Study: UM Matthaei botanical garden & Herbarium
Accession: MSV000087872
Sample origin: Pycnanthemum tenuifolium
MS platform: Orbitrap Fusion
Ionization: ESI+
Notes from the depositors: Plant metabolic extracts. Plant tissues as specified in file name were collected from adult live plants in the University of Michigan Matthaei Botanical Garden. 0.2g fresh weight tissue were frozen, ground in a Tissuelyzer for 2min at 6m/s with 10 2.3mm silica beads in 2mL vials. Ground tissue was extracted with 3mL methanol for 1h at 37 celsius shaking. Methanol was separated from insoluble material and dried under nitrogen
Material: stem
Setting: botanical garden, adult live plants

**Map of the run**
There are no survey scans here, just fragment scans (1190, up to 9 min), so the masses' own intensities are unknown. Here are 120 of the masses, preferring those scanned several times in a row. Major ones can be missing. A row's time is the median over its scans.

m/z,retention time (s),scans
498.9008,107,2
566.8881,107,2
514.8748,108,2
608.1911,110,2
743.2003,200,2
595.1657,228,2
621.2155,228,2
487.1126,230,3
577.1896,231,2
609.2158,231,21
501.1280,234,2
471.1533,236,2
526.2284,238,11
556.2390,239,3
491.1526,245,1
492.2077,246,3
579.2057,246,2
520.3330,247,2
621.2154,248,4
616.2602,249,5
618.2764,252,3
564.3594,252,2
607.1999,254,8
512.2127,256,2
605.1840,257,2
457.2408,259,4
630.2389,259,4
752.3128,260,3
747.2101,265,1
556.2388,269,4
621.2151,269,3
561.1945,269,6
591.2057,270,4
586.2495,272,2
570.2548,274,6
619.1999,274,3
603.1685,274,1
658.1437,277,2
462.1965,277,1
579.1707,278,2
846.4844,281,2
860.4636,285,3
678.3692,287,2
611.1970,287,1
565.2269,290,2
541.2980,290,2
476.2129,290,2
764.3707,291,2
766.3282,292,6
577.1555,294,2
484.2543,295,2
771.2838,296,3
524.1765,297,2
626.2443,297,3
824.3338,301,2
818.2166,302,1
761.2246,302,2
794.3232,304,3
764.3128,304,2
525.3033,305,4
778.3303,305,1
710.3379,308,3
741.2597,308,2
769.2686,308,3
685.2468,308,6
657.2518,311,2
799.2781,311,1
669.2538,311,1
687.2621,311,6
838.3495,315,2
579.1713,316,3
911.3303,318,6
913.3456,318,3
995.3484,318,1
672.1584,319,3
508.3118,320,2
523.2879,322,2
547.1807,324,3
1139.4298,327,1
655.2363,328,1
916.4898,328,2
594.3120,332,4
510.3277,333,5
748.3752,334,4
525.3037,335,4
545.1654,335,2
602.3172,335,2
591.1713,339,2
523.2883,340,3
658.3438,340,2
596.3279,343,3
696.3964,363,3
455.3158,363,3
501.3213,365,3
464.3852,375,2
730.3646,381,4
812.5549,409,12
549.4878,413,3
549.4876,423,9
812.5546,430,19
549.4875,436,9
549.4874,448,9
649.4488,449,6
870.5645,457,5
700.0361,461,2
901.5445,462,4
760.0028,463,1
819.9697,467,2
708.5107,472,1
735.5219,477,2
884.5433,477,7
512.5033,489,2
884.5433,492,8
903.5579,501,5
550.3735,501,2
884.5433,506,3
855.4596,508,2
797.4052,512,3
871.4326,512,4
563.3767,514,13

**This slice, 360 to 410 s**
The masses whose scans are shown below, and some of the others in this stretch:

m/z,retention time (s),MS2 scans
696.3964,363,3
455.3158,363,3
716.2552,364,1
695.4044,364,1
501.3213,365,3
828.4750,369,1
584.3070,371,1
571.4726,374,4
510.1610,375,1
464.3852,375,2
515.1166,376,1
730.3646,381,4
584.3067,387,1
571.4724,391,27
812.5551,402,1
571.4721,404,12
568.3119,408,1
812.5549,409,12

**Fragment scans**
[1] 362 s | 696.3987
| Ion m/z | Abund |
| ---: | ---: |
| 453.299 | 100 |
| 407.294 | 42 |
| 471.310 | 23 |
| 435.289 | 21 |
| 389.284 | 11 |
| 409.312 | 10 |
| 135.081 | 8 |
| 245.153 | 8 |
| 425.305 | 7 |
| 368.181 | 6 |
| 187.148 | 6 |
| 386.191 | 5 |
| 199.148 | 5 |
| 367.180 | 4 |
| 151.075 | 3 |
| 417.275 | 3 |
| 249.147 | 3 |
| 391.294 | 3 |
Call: Likely formula C36H54O12 ([M+NH4]+, ion C36H58NO12+). Confidence 0.99.
Annotated peaks: 135.081 C9H11O+; 187.148 C14H19+; 199.148 C15H19+; 245.153 C16H21O2+; 407.294 C28H39O2+; 409.312 C28H41O2+; 425.305 C28H41O3+; 453.299 C29H41O4+; 471.310 C29H43O5+

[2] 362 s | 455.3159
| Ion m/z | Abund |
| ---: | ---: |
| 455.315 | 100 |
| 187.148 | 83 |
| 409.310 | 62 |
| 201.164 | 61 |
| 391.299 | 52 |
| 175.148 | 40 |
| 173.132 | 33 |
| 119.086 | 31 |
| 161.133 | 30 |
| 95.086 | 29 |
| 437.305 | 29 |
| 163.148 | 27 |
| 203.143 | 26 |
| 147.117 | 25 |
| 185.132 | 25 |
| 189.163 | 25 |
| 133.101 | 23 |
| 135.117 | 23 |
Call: Level 3: related to the [M+H]+ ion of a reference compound, C=C(C)C1CCC2(C(=O)O)CCC3(C)C(CCC4C5(C)CCC(=O)C(C)(C)C5C(O)CC43C)C12, with -CH4 (-16.0313 Da). Likely C29H42O4, observed as [M+H]+. The scaffold is a hypothesis.
Annotated peaks: 95.086 C7H11+; 119.086 C9H11+; 133.101 C10H13+; 135.117 C10H15+; 147.117 C11H15+; 161.133 C12H17+; 163.148 C12H19+; 173.132 C13H17+; 175.148 C13H19+; 185.132 C14H17+; 187.148 C14H19+; 189.163 C14H21+; 201.164 C15H21+; 203.143 C14H19O+; 391.299 C28H39O+ (loss of CH2O2 + H2O); 437.305 C29H41O3+ (loss of H2O); 455.315 C29H43O4+ precursor

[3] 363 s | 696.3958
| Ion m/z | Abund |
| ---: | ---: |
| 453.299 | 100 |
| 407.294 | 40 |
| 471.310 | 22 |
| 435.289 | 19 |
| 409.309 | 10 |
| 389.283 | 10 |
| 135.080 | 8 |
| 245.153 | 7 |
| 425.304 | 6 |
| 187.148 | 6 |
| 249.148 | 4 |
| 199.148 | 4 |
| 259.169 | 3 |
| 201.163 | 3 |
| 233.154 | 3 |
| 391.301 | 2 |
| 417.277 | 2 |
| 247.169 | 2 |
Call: Likely formula C36H54O12 ([M+NH4]+, ion C36H58NO12+). Confidence 0.98.
Annotated peaks: 135.080 C9H11O+; 187.148 C14H19+; 245.153 C16H21O2+; 249.148 C15H21O3+; 407.294 C28H39O2+; 409.309 C28H41O2+; 425.304 C28H41O3+; 453.299 C29H41O4+; 471.310 C29H43O5+

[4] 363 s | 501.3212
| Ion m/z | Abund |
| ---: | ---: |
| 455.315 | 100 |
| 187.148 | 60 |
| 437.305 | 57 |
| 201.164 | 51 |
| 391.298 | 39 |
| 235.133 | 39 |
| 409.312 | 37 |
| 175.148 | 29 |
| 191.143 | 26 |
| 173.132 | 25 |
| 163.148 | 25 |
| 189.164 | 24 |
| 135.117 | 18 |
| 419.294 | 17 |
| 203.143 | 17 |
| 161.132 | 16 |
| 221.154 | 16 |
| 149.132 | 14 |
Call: Composition C30H45O6+; not identified further. Confidence 1.00.
Annotated peaks: 135.117 C10H15+; 149.132 C11H17+; 161.132 C12H17+; 163.148 C12H19+; 173.132 C13H17+; 175.148 C13H19+; 187.148 C14H19+; 189.164 C14H21+; 191.143 C13H19O+; 201.164 C15H21+; 203.143 C14H19O+; 221.154 C14H21O2+; 235.133 C14H19O3+; 409.312 C28H41O2+ (loss of C2H4O4); 419.294 C29H39O2+; 437.305 C29H41O3+ (loss of CH2O2 + H2O); 455.315 C29H43O4+ (loss of CH2O2)

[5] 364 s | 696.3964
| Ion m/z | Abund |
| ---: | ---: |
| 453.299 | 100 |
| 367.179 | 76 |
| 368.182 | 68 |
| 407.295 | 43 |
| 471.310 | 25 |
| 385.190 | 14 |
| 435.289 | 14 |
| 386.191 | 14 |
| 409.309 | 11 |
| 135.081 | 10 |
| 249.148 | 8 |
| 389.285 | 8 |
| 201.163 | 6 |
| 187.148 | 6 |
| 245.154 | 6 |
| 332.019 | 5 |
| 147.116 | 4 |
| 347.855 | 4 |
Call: Composition C36H58NO12+; not identified further. Confidence 1.00.
Annotated peaks: 135.081 C9H11O+; 187.148 C14H19+; 201.163 C15H21+; 245.154 C16H21O2+; 249.148 C15H21O3+; 367.179 C22H25NO4+•; 368.182 C19H28O7+•; 385.190 C22H27NO5+•; 407.295 C28H39O2+; 409.309 C28H41O2+; 453.299 C29H41O4+; 471.310 C29H43O5+

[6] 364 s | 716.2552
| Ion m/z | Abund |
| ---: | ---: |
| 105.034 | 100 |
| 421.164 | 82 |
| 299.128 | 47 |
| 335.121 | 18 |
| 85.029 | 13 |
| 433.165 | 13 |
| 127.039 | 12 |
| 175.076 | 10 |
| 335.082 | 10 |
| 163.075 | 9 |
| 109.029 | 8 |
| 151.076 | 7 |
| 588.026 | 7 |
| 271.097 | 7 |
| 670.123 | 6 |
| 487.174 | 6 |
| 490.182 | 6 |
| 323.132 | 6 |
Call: Tentative composition C36H38N5O11+. This ion alone may not settle the call. Confidence 0.53.
Annotated peaks: 85.029 C4H5O2+; 105.034 C7H5O+; 109.029 C6H5O2+; 127.039 C6H7O3+; 151.076 C9H11O2+; 163.075 C10H11O2+; 175.076 C11H11O2+; 271.097 C16H15O4+; 335.121 C11H19N4O8+; 421.164 C25H25O6+

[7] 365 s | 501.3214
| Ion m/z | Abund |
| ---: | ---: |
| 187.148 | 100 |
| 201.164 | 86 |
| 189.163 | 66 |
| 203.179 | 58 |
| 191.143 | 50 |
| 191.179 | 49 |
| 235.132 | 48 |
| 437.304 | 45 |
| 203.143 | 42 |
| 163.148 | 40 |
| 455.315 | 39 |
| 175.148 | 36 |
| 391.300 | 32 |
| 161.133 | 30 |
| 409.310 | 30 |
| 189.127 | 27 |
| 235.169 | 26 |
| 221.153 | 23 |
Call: Composition C30H45O6+; not identified further. Confidence 1.00.
Annotated peaks: 161.133 C12H17+; 163.148 C12H19+; 175.148 C13H19+; 187.148 C14H19+; 189.127 C13H17O+; 189.163 C14H21+; 191.143 C13H19O+; 191.179 C14H23+; 201.164 C15H21+; 203.143 C14H19O+; 203.179 C15H23+; 221.153 C14H21O2+; 235.132 C14H19O3+; 235.169 C15H23O2+; 391.300 C28H39O+; 409.310 C28H41O2+ (loss of C2H4O4); 437.304 C29H41O3+ (loss of CH2O2 + H2O); 455.315 C29H43O4+ (loss of CH2O2)

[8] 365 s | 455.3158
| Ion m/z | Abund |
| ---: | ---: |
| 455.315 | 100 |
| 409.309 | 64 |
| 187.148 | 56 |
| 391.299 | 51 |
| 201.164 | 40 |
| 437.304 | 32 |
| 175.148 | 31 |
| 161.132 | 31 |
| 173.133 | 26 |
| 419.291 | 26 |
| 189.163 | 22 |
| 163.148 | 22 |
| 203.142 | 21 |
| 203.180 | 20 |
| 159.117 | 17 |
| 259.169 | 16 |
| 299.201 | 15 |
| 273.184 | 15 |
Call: Composition C29H43O4+; not identified further. Confidence 1.00.
Annotated peaks: 159.117 C12H15+; 161.132 C12H17+; 163.148 C12H19+; 173.133 C13H17+; 175.148 C13H19+; 187.148 C14H19+; 189.163 C14H21+; 201.164 C15H21+; 203.142 C14H19O+; 203.180 C15H23+; 259.169 C17H23O2+; 273.184 C18H25O2+; 299.201 C20H27O2+; 391.299 C28H39O+ (loss of CH2O2 + H2O); 409.309 C28H41O2+ (loss of CH2O2); 437.304 C29H41O3+ (loss of H2O); 455.315 C29H43O4+ precursor

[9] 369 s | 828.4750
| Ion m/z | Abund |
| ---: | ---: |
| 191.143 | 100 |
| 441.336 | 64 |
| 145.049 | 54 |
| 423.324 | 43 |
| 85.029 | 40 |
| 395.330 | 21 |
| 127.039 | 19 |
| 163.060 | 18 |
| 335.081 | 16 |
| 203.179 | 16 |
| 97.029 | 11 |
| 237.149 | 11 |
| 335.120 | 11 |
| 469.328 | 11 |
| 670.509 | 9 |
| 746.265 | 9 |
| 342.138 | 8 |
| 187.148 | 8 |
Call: [M+NH4]+ of C42H66O15; a weak lead is Dianoside A, CC1(C)CCC2(C(=O)OC3OC(CO)C(O)C(O)C3O)CCC3(C)C(=CCC4C5(C)CCC(OC6OC(CO)C(O)C(O)C6O)C(C)(C(=O)O)C5CCC43C)C2C1 or something close to it. Confidence 0.52.
Annotated peaks: 85.029 C4H5O2+; 97.029 C5H5O2+; 127.039 C6H7O3+; 145.049 C6H9O4+; 163.060 C6H11O5+; 187.148 C14H19+; 191.143 C13H19O+; 203.179 C15H23+; 237.149 C14H21O3+; 335.081 C9H19O13+; 335.120 C10H23O12+; 342.138 C12H24NO10+; 395.330 C28H43O+; 441.336 C29H45O3+

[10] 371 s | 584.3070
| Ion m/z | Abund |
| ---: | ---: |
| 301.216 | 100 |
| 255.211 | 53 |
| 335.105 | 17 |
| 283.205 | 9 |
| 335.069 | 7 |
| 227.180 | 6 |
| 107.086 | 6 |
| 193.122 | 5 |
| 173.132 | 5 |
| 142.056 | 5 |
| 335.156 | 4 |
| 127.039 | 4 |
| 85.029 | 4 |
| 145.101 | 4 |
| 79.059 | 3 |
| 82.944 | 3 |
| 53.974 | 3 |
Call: Likely formula C29H42O11 ([M+NH4]+, ion C29H46NO11+). Confidence 0.76.
Annotated peaks: 107.086 C8H11+; 127.039 C6H7O3+; 173.132 C13H17+; 193.122 C12H17O2+; 227.180 C17H23+; 255.211 C19H27+; 283.205 C20H27O+; 301.216 C20H29O2+
Structure candidates for C29H42O11 [M+NH4]+, most likely first: C=C1CCC2C(C)(COC3OC(COC(=O)CC(=O)O)C(O)C(O)C3O)CCCC2(C)C1CCC1=CCOC1=O: 8%; C=C1C2CCC3C4(C)CCCC(C)(C(=O)OC5OC(CO)C(O)C(O)C5O)C4CCC3(C2)C1OC(=O)CC(=O)O: 5%; something else: 87%

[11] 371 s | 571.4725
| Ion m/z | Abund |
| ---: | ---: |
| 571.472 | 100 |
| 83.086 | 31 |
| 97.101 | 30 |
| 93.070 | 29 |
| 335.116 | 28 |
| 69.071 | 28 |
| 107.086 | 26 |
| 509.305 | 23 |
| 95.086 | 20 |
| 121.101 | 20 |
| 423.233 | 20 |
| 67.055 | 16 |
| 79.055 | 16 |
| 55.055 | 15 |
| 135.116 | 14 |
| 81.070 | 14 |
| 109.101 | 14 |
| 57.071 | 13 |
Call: Tentative composition C37H63O4+. Confidence 0.51.
Annotated peaks: 55.055 C4H7+; 57.071 C4H9+; 67.055 C5H7+; 69.071 C5H9+; 79.055 C6H7+; 81.070 C6H9+; 83.086 C6H11+; 93.070 C7H9+; 95.086 C7H11+; 97.101 C7H13+; 107.086 C8H11+; 109.101 C8H13+; 121.101 C9H13+; 135.116 C10H15+; 571.472 C37H63O4+ precursor

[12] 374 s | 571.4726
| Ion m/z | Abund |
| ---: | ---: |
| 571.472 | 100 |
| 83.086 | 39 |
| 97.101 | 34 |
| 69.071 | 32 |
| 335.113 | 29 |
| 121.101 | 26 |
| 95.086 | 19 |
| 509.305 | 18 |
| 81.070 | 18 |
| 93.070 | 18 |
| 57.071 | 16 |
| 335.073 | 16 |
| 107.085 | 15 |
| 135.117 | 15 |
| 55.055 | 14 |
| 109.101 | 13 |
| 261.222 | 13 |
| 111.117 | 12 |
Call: Tentative composition C37H63O4+.
Annotated peaks: 55.055 C4H7+; 57.071 C4H9+; 69.071 C5H9+; 81.070 C6H9+; 83.086 C6H11+; 93.070 C7H9+; 95.086 C7H11+; 97.101 C7H13+; 107.085 C8H11+; 109.101 C8H13+; 111.117 C8H15+; 121.101 C9H13+; 135.117 C10H15+; 261.222 C18H29O+; 571.472 C37H63O4+ precursor

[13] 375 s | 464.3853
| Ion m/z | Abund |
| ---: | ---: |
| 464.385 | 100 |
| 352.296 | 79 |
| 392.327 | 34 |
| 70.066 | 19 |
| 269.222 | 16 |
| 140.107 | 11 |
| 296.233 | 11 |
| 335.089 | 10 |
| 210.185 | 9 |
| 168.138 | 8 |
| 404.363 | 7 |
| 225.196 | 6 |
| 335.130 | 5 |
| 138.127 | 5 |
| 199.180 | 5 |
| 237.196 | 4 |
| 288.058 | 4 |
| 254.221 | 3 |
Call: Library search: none. Formula candidates: C27H50N3O3+ 0.41. Low-mass fragments fit 138.127 C9H16N+, 70.066 C4H8N+. Possible markers: 70.066 (proline immonium).

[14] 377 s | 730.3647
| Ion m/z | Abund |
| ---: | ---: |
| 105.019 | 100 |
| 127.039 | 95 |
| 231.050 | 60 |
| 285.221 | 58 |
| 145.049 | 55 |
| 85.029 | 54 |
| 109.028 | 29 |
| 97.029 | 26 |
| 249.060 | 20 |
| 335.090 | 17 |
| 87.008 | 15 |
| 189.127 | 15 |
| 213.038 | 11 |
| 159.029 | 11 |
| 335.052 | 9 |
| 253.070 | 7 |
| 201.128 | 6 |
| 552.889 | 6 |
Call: Likely formula C35H52O15 ([M+NH4]+, ion C35H56NO15+). Confidence 0.97.
Annotated peaks: 85.029 C4H5O2+; 87.008 C3H3O3+; 97.029 C5H5O2+; 105.019 C3H5O4+; 109.028 C6H5O2+; 127.039 C6H7O3+; 145.049 C6H9O4+; 159.029 C6H7O5+; 189.127 C13H17O+; 201.128 C14H17O+; 231.050 C9H11O7+; 249.060 C9H13O8+; 253.070 C12H13O6+; 285.221 C20H29O+; 335.090 C20H15O5+

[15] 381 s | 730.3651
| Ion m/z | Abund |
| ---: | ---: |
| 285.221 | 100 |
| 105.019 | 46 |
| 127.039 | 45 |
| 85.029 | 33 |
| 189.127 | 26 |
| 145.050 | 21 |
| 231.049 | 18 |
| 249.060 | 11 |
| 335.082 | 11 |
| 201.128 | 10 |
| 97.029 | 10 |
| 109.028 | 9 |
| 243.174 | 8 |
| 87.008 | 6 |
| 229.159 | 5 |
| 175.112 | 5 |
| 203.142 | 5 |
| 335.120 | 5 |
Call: Likely formula C35H52O15 ([M+NH4]+, ion C35H56NO15+). Confidence 0.98.
Annotated peaks: 85.029 C4H5O2+; 87.008 C3H3O3+; 97.029 C5H5O2+; 105.019 C3H5O4+; 109.028 C6H5O2+; 127.039 C6H7O3+; 145.050 C6H9O4+; 175.112 C12H15O+; 189.127 C13H17O+; 201.128 C14H17O+; 203.142 C14H19O+; 229.159 C16H21O+; 231.049 C9H11O7+; 243.174 C17H23O+; 249.060 C9H13O8+; 285.221 C20H29O+; 335.082 C9H19O13+; 335.120 C10H23O12+

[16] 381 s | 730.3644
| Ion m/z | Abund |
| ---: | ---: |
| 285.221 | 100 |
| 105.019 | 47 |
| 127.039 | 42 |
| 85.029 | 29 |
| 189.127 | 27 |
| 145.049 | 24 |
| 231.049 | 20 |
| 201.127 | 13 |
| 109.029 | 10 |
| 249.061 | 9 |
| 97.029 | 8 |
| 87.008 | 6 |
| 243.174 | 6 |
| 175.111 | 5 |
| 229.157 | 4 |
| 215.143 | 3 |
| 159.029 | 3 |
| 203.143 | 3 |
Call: Likely formula C35H52O15 ([M+NH4]+, ion C35H56NO15+). Confidence 0.98.
Annotated peaks: 85.029 C4H5O2+; 87.008 C3H3O3+; 97.029 C5H5O2+; 105.019 C3H5O4+; 109.029 C6H5O2+; 127.039 C6H7O3+; 145.049 C6H9O4+; 175.111 C12H15O+; 189.127 C13H17O+; 201.127 C14H17O+; 231.049 C9H11O7+; 243.174 C17H23O+; 249.061 C9H13O8+; 285.221 C20H29O+

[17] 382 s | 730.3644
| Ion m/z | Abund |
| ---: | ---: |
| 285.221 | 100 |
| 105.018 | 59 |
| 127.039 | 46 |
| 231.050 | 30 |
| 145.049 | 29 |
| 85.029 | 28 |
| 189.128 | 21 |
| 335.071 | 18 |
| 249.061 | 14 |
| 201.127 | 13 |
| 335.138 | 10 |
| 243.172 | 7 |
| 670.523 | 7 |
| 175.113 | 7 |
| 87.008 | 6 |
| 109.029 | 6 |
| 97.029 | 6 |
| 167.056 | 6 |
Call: Likely formula C35H52O15 ([M+NH4]+, ion C35H56NO15+). Confidence 0.97.
Annotated peaks: 85.029 C4H5O2+; 87.008 C3H3O3+; 97.029 C5H5O2+; 105.018 C3H5O4+; 109.029 C6H5O2+; 127.039 C6H7O3+; 145.049 C6H9O4+; 167.056 C5H11O6+; 189.128 C13H17O+; 201.127 C14H17O+; 231.050 C9H11O7+; 249.061 C9H13O8+; 285.221 C20H29O+

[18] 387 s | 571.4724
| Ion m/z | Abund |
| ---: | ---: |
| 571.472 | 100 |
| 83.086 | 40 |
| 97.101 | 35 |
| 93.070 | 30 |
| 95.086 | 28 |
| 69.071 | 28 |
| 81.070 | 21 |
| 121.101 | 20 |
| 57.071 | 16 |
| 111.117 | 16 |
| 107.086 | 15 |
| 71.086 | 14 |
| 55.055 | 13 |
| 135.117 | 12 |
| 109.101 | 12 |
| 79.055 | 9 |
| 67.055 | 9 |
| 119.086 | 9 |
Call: Composition C37H63O4+; not identified further. Confidence 0.99.
Annotated peaks: 55.055 C4H7+; 57.071 C4H9+; 67.055 C5H7+; 69.071 C5H9+; 71.086 C5H11+; 79.055 C6H7+; 81.070 C6H9+; 83.086 C6H11+; 93.070 C7H9+; 95.086 C7H11+; 97.101 C7H13+; 107.086 C8H11+; 109.101 C8H13+; 111.117 C8H15+; 119.086 C9H11+; 121.101 C9H13+; 135.117 C10H15+; 571.472 C37H63O4+ precursor

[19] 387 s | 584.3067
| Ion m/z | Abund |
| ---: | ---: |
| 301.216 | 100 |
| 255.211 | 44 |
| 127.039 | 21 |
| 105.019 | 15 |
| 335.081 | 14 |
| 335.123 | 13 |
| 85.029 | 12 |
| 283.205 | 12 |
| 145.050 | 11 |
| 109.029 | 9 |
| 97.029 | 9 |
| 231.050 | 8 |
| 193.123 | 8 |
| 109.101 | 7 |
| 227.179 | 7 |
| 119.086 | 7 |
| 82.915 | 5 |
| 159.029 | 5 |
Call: Likely formula C29H42O11 ([M+NH4]+, ion C29H46NO11+). Confidence 0.96.
Annotated peaks: 85.029 C4H5O2+; 97.029 C5H5O2+; 105.019 C3H5O4+; 109.029 C6H5O2+; 109.101 C8H13+; 119.086 C9H11+; 127.039 C6H7O3+; 145.050 C6H9O4+; 159.029 C6H7O5+; 193.123 C12H17O2+; 227.179 C17H23+; 231.050 C9H11O7+; 255.211 C19H27+; 283.205 C20H27O+; 301.216 C20H29O2+; 335.123 C13H21NO9+•

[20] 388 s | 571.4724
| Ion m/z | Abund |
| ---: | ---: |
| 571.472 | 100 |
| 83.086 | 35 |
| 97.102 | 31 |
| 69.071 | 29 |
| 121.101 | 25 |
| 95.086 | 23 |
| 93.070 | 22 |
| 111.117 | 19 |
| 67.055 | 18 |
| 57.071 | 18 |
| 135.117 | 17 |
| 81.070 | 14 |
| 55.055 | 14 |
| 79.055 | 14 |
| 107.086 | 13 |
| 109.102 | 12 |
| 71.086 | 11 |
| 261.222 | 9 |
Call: Composition C37H63O4+; not identified further. Confidence 0.99.
Annotated peaks: 55.055 C4H7+; 57.071 C4H9+; 67.055 C5H7+; 69.071 C5H9+; 71.086 C5H11+; 79.055 C6H7+; 81.070 C6H9+; 83.086 C6H11+; 93.070 C7H9+; 95.086 C7H11+; 97.102 C7H13+; 107.086 C8H11+; 109.102 C8H13+; 111.117 C8H15+; 121.101 C9H13+; 135.117 C10H15+; 261.222 C18H29O+; 571.472 C37H63O4+ precursor

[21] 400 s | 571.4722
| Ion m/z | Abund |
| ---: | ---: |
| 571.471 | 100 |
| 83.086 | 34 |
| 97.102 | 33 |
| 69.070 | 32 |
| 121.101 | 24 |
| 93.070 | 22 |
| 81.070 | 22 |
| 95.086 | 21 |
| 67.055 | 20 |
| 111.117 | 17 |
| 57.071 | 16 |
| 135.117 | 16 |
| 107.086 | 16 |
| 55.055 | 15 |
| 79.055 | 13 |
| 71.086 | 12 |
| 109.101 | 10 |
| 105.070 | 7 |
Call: Composition C37H63O4+; not identified further. Confidence 0.99. Likely class: Glycerolipids.
Annotated peaks: 55.055 C4H7+; 57.071 C4H9+; 67.055 C5H7+; 69.070 C5H9+; 71.086 C5H11+; 79.055 C6H7+; 81.070 C6H9+; 83.086 C6H11+; 93.070 C7H9+; 95.086 C7H11+; 97.102 C7H13+; 105.070 C8H9+; 107.086 C8H11+; 109.101 C8H13+; 111.117 C8H15+; 121.101 C9H13+; 135.117 C10H15+; 571.471 C37H63O4+ precursor

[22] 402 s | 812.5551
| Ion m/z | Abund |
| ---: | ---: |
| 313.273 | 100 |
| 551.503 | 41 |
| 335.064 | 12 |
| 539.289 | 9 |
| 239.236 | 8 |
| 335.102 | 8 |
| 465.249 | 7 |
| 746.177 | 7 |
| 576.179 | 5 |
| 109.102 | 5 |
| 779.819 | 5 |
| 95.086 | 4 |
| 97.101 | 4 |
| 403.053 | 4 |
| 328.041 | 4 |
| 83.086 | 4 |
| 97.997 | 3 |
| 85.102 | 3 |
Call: SQDG 16:0_16:0, C41H78O12S, [M+NH4]+; sulfoquinovosyldiacylglycerol by its class-specific fragments.
Annotated peaks: 95.086 C7H11+; 97.101 C7H13+; 109.102 C8H13+; 313.273 C19H37O3+; 335.064 C9H19O11S+; 335.102 C10H23O10S+; 539.289 C25H47O10S+; 551.503 C35H67O4+

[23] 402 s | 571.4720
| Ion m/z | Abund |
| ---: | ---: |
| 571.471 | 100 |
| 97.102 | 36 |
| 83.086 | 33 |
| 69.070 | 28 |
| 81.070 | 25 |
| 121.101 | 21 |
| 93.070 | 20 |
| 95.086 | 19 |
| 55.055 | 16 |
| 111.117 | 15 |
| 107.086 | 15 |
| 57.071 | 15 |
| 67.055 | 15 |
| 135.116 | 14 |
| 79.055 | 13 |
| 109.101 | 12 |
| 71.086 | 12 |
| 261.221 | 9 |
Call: Composition C37H63O4+; not identified further. Confidence 0.99.
Annotated peaks: 55.055 C4H7+; 57.071 C4H9+; 67.055 C5H7+; 69.070 C5H9+; 71.086 C5H11+; 79.055 C6H7+; 81.070 C6H9+; 83.086 C6H11+; 93.070 C7H9+; 95.086 C7H11+; 97.102 C7H13+; 107.086 C8H11+; 109.101 C8H13+; 111.117 C8H15+; 121.101 C9H13+; 135.116 C10H15+; 261.221 C18H29O+; 571.471 C37H63O4+ precursor

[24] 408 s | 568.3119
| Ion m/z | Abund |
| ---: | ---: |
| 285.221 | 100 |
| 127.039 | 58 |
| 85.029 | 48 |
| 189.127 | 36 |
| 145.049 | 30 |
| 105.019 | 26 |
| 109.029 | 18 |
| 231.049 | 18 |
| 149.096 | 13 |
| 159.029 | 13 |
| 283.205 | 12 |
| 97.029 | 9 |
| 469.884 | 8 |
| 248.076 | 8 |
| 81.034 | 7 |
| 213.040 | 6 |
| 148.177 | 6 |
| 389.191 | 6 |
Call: Likely formula C29H42O10 ([M+NH4]+, ion C29H46NO10+). Confidence 0.99.
Annotated peaks: 81.034 C5H5O+; 85.029 C4H5O2+; 97.029 C5H5O2+; 105.019 C3H5O4+; 109.029 C6H5O2+; 127.039 C6H7O3+; 145.049 C6H9O4+; 149.096 C10H13O+; 159.029 C6H7O5+; 189.127 C13H17O+; 213.040 C9H9O6+; 231.049 C9H11O7+; 248.076 C9H14NO7+; 283.205 C20H27O+; 285.221 C20H29O+

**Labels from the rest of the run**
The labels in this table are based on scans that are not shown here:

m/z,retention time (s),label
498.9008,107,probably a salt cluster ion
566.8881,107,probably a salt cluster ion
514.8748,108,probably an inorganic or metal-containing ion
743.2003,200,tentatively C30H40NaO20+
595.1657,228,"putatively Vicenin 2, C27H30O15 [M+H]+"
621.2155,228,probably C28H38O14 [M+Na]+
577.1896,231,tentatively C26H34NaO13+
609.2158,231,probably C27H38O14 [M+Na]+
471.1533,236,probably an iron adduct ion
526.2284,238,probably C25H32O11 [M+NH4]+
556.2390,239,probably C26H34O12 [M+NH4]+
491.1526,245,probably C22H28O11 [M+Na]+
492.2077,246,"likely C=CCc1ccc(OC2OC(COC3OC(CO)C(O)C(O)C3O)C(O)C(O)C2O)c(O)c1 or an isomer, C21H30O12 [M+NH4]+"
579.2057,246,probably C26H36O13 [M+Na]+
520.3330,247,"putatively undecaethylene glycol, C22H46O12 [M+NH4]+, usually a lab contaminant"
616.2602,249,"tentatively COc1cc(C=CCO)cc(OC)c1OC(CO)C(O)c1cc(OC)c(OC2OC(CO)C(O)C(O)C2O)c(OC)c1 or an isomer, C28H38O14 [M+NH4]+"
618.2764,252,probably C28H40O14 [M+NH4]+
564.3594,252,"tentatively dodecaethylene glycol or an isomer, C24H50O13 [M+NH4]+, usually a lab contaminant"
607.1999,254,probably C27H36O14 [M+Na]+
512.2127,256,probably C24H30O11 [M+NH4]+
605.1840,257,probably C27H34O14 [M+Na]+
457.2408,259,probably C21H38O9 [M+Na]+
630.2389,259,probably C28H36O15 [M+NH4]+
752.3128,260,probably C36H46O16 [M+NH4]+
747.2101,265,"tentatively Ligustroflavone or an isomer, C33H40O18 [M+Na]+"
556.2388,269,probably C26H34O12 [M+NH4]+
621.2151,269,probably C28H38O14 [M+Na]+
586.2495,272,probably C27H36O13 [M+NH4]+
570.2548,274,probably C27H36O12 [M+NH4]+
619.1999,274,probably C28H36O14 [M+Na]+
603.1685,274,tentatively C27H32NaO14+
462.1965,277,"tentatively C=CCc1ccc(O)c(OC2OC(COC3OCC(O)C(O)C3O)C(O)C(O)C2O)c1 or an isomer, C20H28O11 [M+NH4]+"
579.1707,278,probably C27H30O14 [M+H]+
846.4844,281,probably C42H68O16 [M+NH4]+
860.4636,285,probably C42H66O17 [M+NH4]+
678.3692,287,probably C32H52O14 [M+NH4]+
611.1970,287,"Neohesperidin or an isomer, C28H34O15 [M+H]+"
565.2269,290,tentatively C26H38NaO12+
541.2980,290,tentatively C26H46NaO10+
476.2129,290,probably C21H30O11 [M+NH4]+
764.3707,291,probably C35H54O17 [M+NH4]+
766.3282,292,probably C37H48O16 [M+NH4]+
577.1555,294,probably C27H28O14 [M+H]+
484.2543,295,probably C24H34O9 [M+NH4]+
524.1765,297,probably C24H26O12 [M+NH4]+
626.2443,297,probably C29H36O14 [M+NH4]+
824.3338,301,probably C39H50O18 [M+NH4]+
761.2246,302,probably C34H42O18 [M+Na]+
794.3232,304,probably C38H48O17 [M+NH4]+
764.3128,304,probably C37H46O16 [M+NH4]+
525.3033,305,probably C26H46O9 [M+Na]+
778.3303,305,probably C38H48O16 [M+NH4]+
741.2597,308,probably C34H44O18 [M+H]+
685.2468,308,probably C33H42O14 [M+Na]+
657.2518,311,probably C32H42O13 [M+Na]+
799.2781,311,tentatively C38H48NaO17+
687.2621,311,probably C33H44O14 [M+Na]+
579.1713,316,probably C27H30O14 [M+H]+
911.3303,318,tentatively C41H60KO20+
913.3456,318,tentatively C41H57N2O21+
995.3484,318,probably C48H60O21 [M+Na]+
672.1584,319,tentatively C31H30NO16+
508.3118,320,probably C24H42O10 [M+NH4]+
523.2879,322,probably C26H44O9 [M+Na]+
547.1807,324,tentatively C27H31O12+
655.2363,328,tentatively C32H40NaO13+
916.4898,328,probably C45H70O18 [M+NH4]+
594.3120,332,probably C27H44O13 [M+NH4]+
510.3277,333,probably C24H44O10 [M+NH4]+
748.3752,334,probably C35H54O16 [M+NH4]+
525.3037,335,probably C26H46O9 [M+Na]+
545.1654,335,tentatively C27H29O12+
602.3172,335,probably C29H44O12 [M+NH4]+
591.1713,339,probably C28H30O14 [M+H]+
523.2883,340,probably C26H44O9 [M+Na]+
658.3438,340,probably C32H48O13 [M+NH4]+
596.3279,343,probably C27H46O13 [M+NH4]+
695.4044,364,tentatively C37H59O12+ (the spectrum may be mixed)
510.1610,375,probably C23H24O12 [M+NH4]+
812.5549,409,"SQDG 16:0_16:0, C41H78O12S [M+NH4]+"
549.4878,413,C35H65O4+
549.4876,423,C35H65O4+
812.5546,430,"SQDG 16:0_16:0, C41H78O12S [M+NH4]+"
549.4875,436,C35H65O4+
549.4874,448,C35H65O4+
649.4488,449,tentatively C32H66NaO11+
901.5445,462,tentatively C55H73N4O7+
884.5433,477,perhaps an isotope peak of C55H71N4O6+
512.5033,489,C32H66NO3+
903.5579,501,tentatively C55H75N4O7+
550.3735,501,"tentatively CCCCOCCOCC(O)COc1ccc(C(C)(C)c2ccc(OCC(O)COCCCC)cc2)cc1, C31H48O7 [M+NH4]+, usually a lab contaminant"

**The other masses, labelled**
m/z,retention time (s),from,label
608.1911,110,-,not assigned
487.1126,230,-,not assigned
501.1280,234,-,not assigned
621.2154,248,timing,probably [M+Na]+ of the molecule that gives 616.2602 (C28H38O14)
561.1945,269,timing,probably [M+Na]+ of the molecule that gives 556.2388 (C26H34O12)
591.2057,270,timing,probably [M+Na]+ of the molecule that gives 586.2495 (C27H36O13)
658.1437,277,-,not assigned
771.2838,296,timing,probably [M+Na]+ of the molecule that gives 766.3282 (C37H48O16)
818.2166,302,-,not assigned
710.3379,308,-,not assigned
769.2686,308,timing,probably [M+Na]+ of the molecule that gives 764.3128 (C37H46O16)
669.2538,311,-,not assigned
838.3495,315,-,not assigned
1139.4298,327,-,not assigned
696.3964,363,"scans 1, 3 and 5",probably C36H54O12 [M+NH4]+
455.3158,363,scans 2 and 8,probably C29H42O4 [M+H]+
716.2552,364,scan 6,tentatively C36H38N5O11+
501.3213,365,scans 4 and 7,C30H45O6+
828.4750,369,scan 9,"tentatively Dianoside A or an isomer, C42H66O15 [M+NH4]+"
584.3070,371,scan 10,probably C29H42O11 [M+NH4]+
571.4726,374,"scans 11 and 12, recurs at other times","tentatively C37H63O4+ (perhaps background, or a peak's tail)"
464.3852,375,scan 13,not assigned
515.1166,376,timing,probably [M+Na]+ of the molecule that gives 510.1610 (C23H24O12)
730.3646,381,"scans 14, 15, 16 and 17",probably C35H52O15 [M+NH4]+
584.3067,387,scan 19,probably C29H42O11 [M+NH4]+
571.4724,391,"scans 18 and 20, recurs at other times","C37H63O4+ (perhaps background, or a peak's tail)"
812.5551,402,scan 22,"SQDG 16:0_16:0, C41H78O12S [M+NH4]+"
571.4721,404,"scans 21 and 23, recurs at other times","C37H63O4+ (perhaps background, or a peak's tail)"
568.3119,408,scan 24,probably C29H42O10 [M+NH4]+
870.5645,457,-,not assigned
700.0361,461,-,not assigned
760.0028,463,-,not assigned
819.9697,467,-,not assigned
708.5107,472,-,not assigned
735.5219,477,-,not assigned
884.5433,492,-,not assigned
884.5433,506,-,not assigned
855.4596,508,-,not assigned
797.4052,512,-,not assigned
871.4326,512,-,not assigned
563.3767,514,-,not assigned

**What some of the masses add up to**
- At 249 s, 2 masses probably come from one molecule, tentatively COc1cc(C=CCO)cc(OC)c1OC(CO)C(O)c1cc(OC)c(OC2OC(CO)C(O)C(O)C2O)c(OC)c1 or an isomer (C28H38O14): 616.2602 [M+NH4]+ and 621.2154 [M+Na]+.
- At 269 s, 2 masses probably come from one molecule, C26H34O12: 556.2388 [M+NH4]+ and 561.1945 [M+Na]+.
- At 272 s, 2 masses probably come from one molecule, C27H36O13: 586.2495 [M+NH4]+ and 591.2057 [M+Na]+.
- At 292 s, 2 masses probably come from one molecule, C37H48O16: 766.3282 [M+NH4]+ and 771.2838 [M+Na]+.
- At 304 s, 2 masses probably come from one molecule, C37H46O16: 764.3128 [M+NH4]+ and 769.2686 [M+Na]+.
- At 375 s, 2 masses probably come from one molecule, C23H24O12: 510.1610 [M+NH4]+ and 515.1166 [M+Na]+.